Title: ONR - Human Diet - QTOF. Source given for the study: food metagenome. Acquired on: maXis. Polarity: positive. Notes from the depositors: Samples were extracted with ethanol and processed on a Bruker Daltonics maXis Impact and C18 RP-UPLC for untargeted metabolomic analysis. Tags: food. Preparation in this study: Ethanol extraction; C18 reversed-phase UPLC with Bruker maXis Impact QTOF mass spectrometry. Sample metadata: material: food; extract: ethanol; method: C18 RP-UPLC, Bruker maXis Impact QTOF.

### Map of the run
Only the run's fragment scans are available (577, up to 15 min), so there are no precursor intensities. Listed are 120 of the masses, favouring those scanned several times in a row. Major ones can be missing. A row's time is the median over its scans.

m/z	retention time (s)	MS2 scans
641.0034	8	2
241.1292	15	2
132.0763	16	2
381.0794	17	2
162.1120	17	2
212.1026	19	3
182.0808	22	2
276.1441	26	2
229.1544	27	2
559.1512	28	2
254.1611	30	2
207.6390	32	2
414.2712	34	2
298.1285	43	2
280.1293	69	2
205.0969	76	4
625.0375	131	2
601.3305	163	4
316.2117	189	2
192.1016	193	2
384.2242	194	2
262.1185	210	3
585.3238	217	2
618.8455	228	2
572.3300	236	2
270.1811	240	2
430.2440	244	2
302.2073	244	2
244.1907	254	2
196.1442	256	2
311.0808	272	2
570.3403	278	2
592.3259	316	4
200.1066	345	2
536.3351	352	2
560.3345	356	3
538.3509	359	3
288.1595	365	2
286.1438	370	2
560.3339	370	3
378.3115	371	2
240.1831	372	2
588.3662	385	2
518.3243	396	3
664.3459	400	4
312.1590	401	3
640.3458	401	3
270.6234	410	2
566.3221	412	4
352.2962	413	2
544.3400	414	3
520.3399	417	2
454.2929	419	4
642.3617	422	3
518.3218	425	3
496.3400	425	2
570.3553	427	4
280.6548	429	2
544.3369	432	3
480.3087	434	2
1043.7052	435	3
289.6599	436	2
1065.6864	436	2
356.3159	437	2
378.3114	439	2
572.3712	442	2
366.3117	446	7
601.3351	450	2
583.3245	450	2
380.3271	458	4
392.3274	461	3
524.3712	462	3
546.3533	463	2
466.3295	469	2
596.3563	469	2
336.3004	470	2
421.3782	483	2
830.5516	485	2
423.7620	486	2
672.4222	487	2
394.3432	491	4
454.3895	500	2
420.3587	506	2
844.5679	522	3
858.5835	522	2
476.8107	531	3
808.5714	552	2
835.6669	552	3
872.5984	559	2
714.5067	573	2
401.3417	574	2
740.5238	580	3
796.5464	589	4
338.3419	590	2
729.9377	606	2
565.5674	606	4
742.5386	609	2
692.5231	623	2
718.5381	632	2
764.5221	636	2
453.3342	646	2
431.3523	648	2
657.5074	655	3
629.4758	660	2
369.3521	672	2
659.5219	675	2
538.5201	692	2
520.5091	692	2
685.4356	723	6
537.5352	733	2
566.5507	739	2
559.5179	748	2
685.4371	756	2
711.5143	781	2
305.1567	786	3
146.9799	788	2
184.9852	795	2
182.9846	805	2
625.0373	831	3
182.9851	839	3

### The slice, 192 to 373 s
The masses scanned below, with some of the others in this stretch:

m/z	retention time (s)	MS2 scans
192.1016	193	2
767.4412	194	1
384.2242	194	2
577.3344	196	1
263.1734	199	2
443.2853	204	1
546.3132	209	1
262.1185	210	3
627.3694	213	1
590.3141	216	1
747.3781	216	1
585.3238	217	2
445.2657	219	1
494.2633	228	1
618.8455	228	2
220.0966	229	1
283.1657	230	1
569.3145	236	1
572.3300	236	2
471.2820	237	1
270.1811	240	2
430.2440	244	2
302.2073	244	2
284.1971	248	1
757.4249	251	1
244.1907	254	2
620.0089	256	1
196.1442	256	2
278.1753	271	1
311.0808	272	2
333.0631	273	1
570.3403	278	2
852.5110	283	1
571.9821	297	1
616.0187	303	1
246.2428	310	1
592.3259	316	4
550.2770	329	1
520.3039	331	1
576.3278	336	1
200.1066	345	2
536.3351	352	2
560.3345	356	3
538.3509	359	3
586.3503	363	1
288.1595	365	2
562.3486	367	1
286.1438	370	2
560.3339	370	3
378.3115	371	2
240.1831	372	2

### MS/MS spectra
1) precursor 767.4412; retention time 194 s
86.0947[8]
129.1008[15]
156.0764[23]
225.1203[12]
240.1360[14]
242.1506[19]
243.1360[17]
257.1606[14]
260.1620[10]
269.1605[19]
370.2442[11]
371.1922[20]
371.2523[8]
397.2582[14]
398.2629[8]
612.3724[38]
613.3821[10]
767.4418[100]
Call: Ion C34H59N10O10+, likely [2M+H]+ of C17H29N5O5; structure open. Another ion of the same compound would help confirm this.
Peak formulas, by exact mass:
  156.0764: C6H10N3O2+
  243.1360: C14H17N3O+•
  257.1606: C11H21N4O3+
  260.1620: C12H18N7+
  269.1605: C12H21N4O3+
  767.4418: C34H59N10O10+ precursor

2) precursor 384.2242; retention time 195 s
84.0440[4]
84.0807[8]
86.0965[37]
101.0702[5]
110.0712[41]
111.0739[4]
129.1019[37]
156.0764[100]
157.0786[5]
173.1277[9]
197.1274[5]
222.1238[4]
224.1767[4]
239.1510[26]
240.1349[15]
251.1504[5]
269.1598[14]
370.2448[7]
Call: Comes out with scan 1, and together they fit one molecule, C17H29N5O5, as [2M+H]+ there and [M+H]+ here. So this ion is probably C17H30N5O5+.
Peak formulas, by exact mass:
  84.0440: C4H6NO+
  84.0807: C5H10N+
  86.0965: C5H12N+
  101.0702: C4H9N2O+
  110.0712: C5H8N3+
  129.1019: C6H13N2O+
  156.0764: C6H10N3O2+
  173.1277: C8H17N2O2+
  197.1274: C10H17N2O2+
  222.1238: C11H16N3O2+
  239.1510: C13H21NO3+•
  251.1504: C12H19N4O2+
  269.1598: C12H21N4O3+
Structure candidates for C17H29N5O5 [M+H]+, most likely first:
  CC(C)CC(NC(=O)C(N)C(C)CO)C(=O)NC(Cc1cnc[nH]1)C(=O)O (in silico) 14%
  CCC(C)C(NC(=O)C(N)C(C)CO)C(=O)NC(Cc1cnc[nH]1)C(=O)O (in silico) 4%
  something else 82%

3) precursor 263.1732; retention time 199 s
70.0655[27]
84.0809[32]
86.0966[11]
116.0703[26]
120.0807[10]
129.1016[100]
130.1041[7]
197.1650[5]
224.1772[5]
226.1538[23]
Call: By mass alone: 116.0703 C5H10NO2+, 86.0966 C5H12N+, 84.0809 C5H10N+, 70.0655 C4H8N+. Often a marker: 84.0809 (lysine or pipecolate immonium), 70.0655 (proline immonium); isomers are possible.

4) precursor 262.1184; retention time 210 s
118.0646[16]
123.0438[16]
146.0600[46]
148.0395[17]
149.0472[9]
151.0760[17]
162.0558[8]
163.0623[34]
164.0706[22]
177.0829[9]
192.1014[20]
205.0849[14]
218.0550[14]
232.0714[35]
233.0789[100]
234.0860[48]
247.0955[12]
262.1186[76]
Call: [M+H]+ of C13H15N3O3; best candidate, uncertain: CCOc1cc(C=C2C(=O)NC(=N)N2C)ccc1O.
Peak formulas, by exact mass:
  118.0646: C8H8N+
  123.0438: C7H7O2+
  146.0600: C9H8NO+
  148.0395: C8H6NO2+
  151.0760: C9H11O2+
  163.0623: C9H9NO2+•
  164.0706: C9H10NO2+ loss of C4H6N2O
  192.1014: C11H14NO2+ loss of C2H2N2O
  205.0849: C12H13O3+ loss of CH3N3
  218.0550: C10H8N3O3+ loss of C3H8
  232.0714: C11H10N3O3+ loss of C2H6
  233.0789: C11H11N3O3+•
  234.0860: C11H12N3O3+ loss of C2H4
  247.0955: C12H13N3O3+•
  262.1186: C13H16N3O3+ precursor
Structure candidates for C13H15N3O3 [M+H]+, most likely first:
  CCOc1cc(C=C2C(=O)NC(=N)N2C)ccc1O 66%
  CCOc1cccc(C=C2C(=O)N=C(N)N2C)c1O 7%
  something else 27%

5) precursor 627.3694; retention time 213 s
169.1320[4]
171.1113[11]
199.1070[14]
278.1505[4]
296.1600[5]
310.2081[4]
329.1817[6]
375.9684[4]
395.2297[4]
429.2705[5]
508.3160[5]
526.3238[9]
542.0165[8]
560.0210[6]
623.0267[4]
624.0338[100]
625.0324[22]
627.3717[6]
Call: The ion is C29H51N6O9+. A better scan would help confirm this. Much of the strong signal is not assigned to this ion.

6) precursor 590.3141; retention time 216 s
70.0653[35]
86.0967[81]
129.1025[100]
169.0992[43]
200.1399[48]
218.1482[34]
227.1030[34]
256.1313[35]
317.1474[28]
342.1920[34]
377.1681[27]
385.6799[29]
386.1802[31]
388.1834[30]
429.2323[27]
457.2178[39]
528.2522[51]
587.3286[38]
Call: By mass alone: 129.1025 C6H13N2O+, 86.0967 C5H12N+, 70.0653 C4H8N+. Often a marker: 86.0967 (leucine or isoleucine immonium), 70.0653 (proline immonium); isomers are possible.

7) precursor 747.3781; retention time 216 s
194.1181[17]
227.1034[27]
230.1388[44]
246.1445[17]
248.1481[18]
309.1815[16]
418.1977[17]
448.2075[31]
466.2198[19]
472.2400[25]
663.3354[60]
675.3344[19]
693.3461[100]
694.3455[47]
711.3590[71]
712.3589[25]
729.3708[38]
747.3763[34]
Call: Losses from the precursor: 3 H2O to 693.3461.

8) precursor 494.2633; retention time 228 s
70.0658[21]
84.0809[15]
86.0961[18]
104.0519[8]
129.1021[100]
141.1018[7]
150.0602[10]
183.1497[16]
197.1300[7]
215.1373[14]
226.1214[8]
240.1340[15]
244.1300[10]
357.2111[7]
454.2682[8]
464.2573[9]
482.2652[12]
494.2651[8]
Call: By mass alone: 141.1018 C7H13N2O+, 129.1021 C6H13N2O+, 86.0961 C5H12N+, 84.0809 C5H10N+. Often a marker: 86.0961 (leucine or isoleucine immonium); isomers are possible.

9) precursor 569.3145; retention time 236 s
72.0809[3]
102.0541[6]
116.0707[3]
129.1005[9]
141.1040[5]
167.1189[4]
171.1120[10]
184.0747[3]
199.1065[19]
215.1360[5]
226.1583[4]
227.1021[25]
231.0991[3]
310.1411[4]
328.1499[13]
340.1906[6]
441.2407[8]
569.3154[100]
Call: By mass alone: 116.0707 C5H10NO2+, 72.0809 C4H10N+.

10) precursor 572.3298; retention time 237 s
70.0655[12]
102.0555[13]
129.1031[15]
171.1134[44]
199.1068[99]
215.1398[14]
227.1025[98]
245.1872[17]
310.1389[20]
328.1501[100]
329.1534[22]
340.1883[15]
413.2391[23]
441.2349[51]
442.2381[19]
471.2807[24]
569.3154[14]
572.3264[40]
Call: Tentative composition C26H46N5O9+.
Peak formulas, by exact mass:
  70.0655: C4H8N+
  102.0555: C4H8NO2+
  171.1134: C8H15N2O2+
  199.1068: C9H15N2O3+
  227.1025: C10H15N2O4+
  310.1389: C14H20N3O5+
  328.1501: C14H22N3O6+
  340.1883: C18H28O6+•
  413.2391: C19H33N4O6+
  471.2807: C22H39N4O7+
  572.3264: C26H46N5O9+ precursor

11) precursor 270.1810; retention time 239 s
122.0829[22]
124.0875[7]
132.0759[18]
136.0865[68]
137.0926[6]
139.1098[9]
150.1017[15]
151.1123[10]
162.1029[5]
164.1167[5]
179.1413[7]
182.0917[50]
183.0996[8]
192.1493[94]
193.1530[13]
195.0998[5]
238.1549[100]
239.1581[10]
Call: Ion C13H24N3O3+, likely [M+H]+ of C13H23N3O3; structure open. A better scan would help confirm this.
Peak formulas, by exact mass:
  122.0829: C7H10N2+•
  132.0759: C4H10N3O2+
  136.0865: C7H10N3+
  150.1017: C8H12N3+
  151.1123: C10H15O+
  182.0917: C8H12N3O2+ loss of C5H12O
  192.1493: C11H18N3+ loss of C2H6O3
  238.1549: C12H20N3O2+ loss of CH4O

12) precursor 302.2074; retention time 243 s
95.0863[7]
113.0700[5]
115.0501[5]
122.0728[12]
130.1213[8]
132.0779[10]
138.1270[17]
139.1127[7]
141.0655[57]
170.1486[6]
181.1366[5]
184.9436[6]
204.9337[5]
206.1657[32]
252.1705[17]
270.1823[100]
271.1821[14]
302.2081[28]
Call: The ion is C14H28N3O4+. Another ion of the same compound would help confirm this.
Peak formulas, by exact mass:
  95.0863: C7H11+
  113.0700: C5H9N2O+
  115.0501: C4H7N2O2+
  122.0728: C8H10O+•
  138.1270: C9H16N+
  141.0655: C6H9N2O2+
  206.1657: C12H20N3+
  252.1705: C13H22N3O2+
  302.2081: C14H28N3O4+ precursor

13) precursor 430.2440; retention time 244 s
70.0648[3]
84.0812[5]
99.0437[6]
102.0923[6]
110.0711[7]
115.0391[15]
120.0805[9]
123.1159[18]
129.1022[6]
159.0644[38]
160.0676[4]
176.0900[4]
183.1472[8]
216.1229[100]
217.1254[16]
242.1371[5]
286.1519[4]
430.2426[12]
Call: Likely COC(=O)CCC(=O)OCCN1C(C)(C)CC(OC(=O)CCC(=O)OC)CC1(C)C (C21H35NO8, [M+H]+).
Peak formulas, by exact mass:
  84.0812: C5H10N+ tetrahydropyridinium (piperidine type)
  99.0437: C5H7O2+
  115.0391: C5H7O3+
  120.0805: C8H10N+
  123.1159: C9H15+
  159.0644: C7H11O4+
  216.1229: C10H18NO4+
  430.2426: C21H36NO8+ precursor
Structure candidates for C21H35NO8 [M+H]+, most likely first:
  COC(=O)CCC(=O)OCCN1C(C)(C)CC(OC(=O)CCC(=O)OC)CC1(C)C 76%
  something else 24%

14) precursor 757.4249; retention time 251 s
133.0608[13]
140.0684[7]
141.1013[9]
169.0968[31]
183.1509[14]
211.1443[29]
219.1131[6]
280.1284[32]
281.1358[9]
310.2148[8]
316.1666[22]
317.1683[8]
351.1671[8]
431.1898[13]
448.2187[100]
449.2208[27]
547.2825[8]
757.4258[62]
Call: Ion C37H57N8O9+, likely [M+H]+ of C37H56N8O9; structure open.
Peak formulas, by exact mass:
  133.0608: C4H9N2O3+
  141.1013: C7H13N2O+
  169.0968: C8H13N2O2+
  211.1443: C11H19N2O2+
  219.1131: C12H15N2O2+
  280.1284: C13H18N3O4+
  281.1358: C11H17N6O3+
  448.2187: C21H30N5O6+
  547.2825: C21H39N8O9+
  757.4258: C37H57N8O9+ precursor
Structure candidates for C37H56N8O9 [M+H]+, most likely first:
  CC(C)CC(N)C(=O)N1CCCC1C(=O)NC(C(=O)N1CCCC1C(=O)NC(C)C(=O)NC(Cc1ccccc1)C(=O)NC(CC(N)=O)C(=O)O)C(C)C 34%
  something else 66%

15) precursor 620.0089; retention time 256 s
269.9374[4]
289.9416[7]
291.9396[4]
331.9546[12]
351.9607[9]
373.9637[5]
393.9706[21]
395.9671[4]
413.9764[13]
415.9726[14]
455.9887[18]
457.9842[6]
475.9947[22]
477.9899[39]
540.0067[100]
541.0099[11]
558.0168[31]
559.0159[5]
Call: Reads as inorganic or metal-containing ion.

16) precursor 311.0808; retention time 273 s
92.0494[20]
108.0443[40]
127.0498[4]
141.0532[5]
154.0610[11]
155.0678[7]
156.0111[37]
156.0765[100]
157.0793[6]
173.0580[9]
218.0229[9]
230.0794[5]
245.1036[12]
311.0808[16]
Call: Likely Sulfadimethoxine, COc1cc(NS(=O)(=O)c2ccc(N)cc2)nc(OC)n1 (C12H14N4O4S, [M+H]+).
Peak formulas, by exact mass:
  92.0494: C6H6N+
  108.0443: C6H6NO+
  154.0610: C6H8N3O2+
  156.0111: C6H6NO2S+
  156.0765: C6H10N3O2+
  218.0229: C6H8N3O4S+ loss of C6H7N
  245.1036: C12H13N4O2+ loss of H2O2S
  311.0808: C12H15N4O4S+ precursor
Structure candidates for C12H14N4O4S [M+H]+, most likely first:
  Sulfadimethoxine, COc1cc(NS(=O)(=O)c2ccc(N)cc2)nc(OC)n1 79%
  sulphamoprine, COc1cc(OC)nc(NS(=O)(=O)c2ccc(N)cc2)n1 9%
  Sulfadoxine, COc1ncnc(NS(=O)(=O)c2ccc(N)cc2)c1OC 5%
  something else 7%

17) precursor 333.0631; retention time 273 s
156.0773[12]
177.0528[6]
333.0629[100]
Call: Appears at about the same time as scan 16, and the two masses fit one molecule, C12H14N4O4S, as [M+H]+ there and [M+Na]+ here. Likely Sulfadimethoxine, COc1cc(NS(=O)(=O)c2ccc(N)cc2)nc(OC)n1 (C12H14N4O4S, [M+Na]+). Another ion of the same compound would help confirm this.

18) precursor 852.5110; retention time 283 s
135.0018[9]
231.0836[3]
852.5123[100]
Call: Tentative composition C45H74NO14+. A better scan would help confirm this.

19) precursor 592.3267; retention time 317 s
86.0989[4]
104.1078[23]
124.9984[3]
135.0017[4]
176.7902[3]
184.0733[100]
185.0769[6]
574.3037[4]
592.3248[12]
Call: Ion C28H51NO10P+, likely [M+H]+ of C28H50NO10P; structure open. A better scan would help confirm this.
Peak formulas, by exact mass:
  104.1078: C5H14NO+
  592.3248: C28H51NO10P+ precursor
Structure candidates for C28H50NO10P [M+H]+, most likely first:
  2-(prostaglandin E2)-glycero-3-phosphocholine, CCCCCC(O)C=CC1C(O)CC(=O)C1CC=CCCCC(=O)OC(CO)COP(=O)([O-])OCC[N+](C)(C)C 18%
  2-(prostaglandin H2)-glycero-3-phosphocholine, CCCCCC(O)C=CC1C2CC(OO2)C1CC=CCCCC(=O)OC(CO)COP(=O)([O-])OCC[N+](C)(C)C 14%
  something else 68%

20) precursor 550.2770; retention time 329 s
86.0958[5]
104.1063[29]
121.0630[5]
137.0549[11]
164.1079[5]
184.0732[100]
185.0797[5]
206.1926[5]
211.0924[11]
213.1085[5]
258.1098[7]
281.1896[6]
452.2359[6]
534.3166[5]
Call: By mass alone: 104.1063 C5H14NO+, 86.0958 C5H12N+. Often a marker: 104.1063 (choline); isomers are possible.

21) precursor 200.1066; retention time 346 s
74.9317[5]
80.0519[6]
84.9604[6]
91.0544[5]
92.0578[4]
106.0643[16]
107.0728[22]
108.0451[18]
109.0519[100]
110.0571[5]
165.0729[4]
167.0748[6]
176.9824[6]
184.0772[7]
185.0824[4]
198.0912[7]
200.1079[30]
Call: Tentatively 3-(4-methylanilino)phenol, Cc1ccc(Nc2cccc(O)c2)cc1 or a related isomer (C13H13NO, [M+H]+). Likely class: Benzene and substituted derivatives.
Peak formulas, by exact mass:
  91.0544: C7H7+
  106.0643: C7H8N+ loss of C6H6O
  107.0728: C7H9N+•
  108.0451: C6H6NO+ loss of C7H8
  109.0519: C6H7NO+•
  200.1079: C13H14NO+ precursor

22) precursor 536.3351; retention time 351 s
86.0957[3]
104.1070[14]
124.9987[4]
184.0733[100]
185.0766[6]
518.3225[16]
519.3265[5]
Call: Ion C26H51NO8P+, likely [M+H]+ of C26H50NO8P; structure open. Likely class: Glycerophospholipids.
Peak formulas, by exact mass:
  104.1070: C5H14NO+
  518.3225: C26H49NO7P+ loss of H2O

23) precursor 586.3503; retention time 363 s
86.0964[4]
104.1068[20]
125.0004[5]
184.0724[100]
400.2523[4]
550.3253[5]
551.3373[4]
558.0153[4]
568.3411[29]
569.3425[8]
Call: Ion C30H53NO8P+, likely [M+H]+ of C30H52NO8P; structure open.
Peak formulas, by exact mass:
  104.1068: C5H14NO+
  125.0004: C2H6O4P+
  568.3411: C30H51NO7P+ loss of H2O

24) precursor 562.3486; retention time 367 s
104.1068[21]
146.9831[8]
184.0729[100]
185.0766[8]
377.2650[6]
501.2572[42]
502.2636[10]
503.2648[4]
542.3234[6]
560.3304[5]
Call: By mass alone: 104.1068 C5H14NO+. Often a marker: 104.1068 (choline); isomers are possible. Candidate ion formulas, none certain: C30H48N3O7+ 0.09.

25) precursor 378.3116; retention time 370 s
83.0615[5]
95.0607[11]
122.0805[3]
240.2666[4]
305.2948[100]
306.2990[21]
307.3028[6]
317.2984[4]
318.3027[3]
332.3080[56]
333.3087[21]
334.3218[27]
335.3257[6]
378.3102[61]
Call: Losses from the precursor: CO2 to 334.3218. By mass alone: 95.0607 C5H7N2+.

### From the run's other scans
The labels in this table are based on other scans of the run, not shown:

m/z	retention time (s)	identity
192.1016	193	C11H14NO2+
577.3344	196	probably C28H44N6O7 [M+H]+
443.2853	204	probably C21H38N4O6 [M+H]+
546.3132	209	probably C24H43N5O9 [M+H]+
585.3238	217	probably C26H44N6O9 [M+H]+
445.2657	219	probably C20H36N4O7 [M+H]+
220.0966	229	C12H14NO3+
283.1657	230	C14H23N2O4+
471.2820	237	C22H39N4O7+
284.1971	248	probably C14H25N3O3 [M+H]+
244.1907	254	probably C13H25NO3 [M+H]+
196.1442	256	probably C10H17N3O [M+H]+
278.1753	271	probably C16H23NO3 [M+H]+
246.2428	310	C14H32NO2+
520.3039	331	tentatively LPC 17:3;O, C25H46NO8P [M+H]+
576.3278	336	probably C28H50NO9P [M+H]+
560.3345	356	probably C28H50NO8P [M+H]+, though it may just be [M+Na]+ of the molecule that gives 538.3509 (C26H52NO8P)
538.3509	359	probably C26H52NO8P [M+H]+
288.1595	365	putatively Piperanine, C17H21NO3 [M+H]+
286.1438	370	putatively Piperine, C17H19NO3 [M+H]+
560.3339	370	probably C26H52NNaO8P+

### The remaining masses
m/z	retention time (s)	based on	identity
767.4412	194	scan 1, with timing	probably [2M+H]+ of the molecule that gives 384.2242 (C17H29N5O5)
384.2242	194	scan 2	probably C17H29N5O5 [M+H]+
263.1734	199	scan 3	unassigned
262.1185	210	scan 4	tentatively CCOc1cc(C=C2C(=O)NC(=N)N2C)ccc1O, C13H15N3O3 [M+H]+
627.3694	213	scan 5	probably C29H51N6O9+ (the spectrum may be mixed)
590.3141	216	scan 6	unassigned
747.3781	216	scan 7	unassigned
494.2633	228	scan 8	unassigned
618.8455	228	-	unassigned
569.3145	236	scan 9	unassigned
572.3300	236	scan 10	tentatively C26H46N5O9+
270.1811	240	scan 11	probably C13H23N3O3 [M+H]+
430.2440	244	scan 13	likely COC(=O)CCC(=O)OCCN1C(C)(C)CC(OC(=O)CCC(=O)OC)CC1(C)C, C21H35NO8 [M+H]+, usually a lab contaminant
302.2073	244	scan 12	probably C14H28N3O4+
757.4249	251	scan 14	probably C37H56N8O9 [M+H]+
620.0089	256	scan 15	probably an inorganic or metal-containing ion
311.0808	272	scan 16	likely Sulfadimethoxine, C12H14N4O4S [M+H]+, often an added standard
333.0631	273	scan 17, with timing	probably [M+Na]+ of the molecule that gives 311.0808 (likely Sulfadimethoxine), often an added standard
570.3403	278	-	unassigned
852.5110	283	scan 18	tentatively C45H74NO14+
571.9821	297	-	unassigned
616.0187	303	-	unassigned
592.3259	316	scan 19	probably C28H50NO10P [M+H]+
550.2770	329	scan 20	unassigned
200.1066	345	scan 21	tentatively 3-(4-methylanilino)phenol or an isomer, C13H13NO [M+H]+
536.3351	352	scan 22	probably C26H50NO8P [M+H]+
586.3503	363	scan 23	probably C30H52NO8P [M+H]+
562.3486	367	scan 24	unassigned
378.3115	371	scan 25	unassigned
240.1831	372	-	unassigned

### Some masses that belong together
- At 194 s, 2 masses probably come from one molecule, C17H29N5O5: 384.2242 [M+H]+ and 767.4412 [2M+H]+.
- At 272 s, 2 masses probably come from one molecule, likely Sulfadimethoxine (C12H14N4O4S), often an added standard: 311.0808 [M+H]+ and 333.0631 [M+Na]+.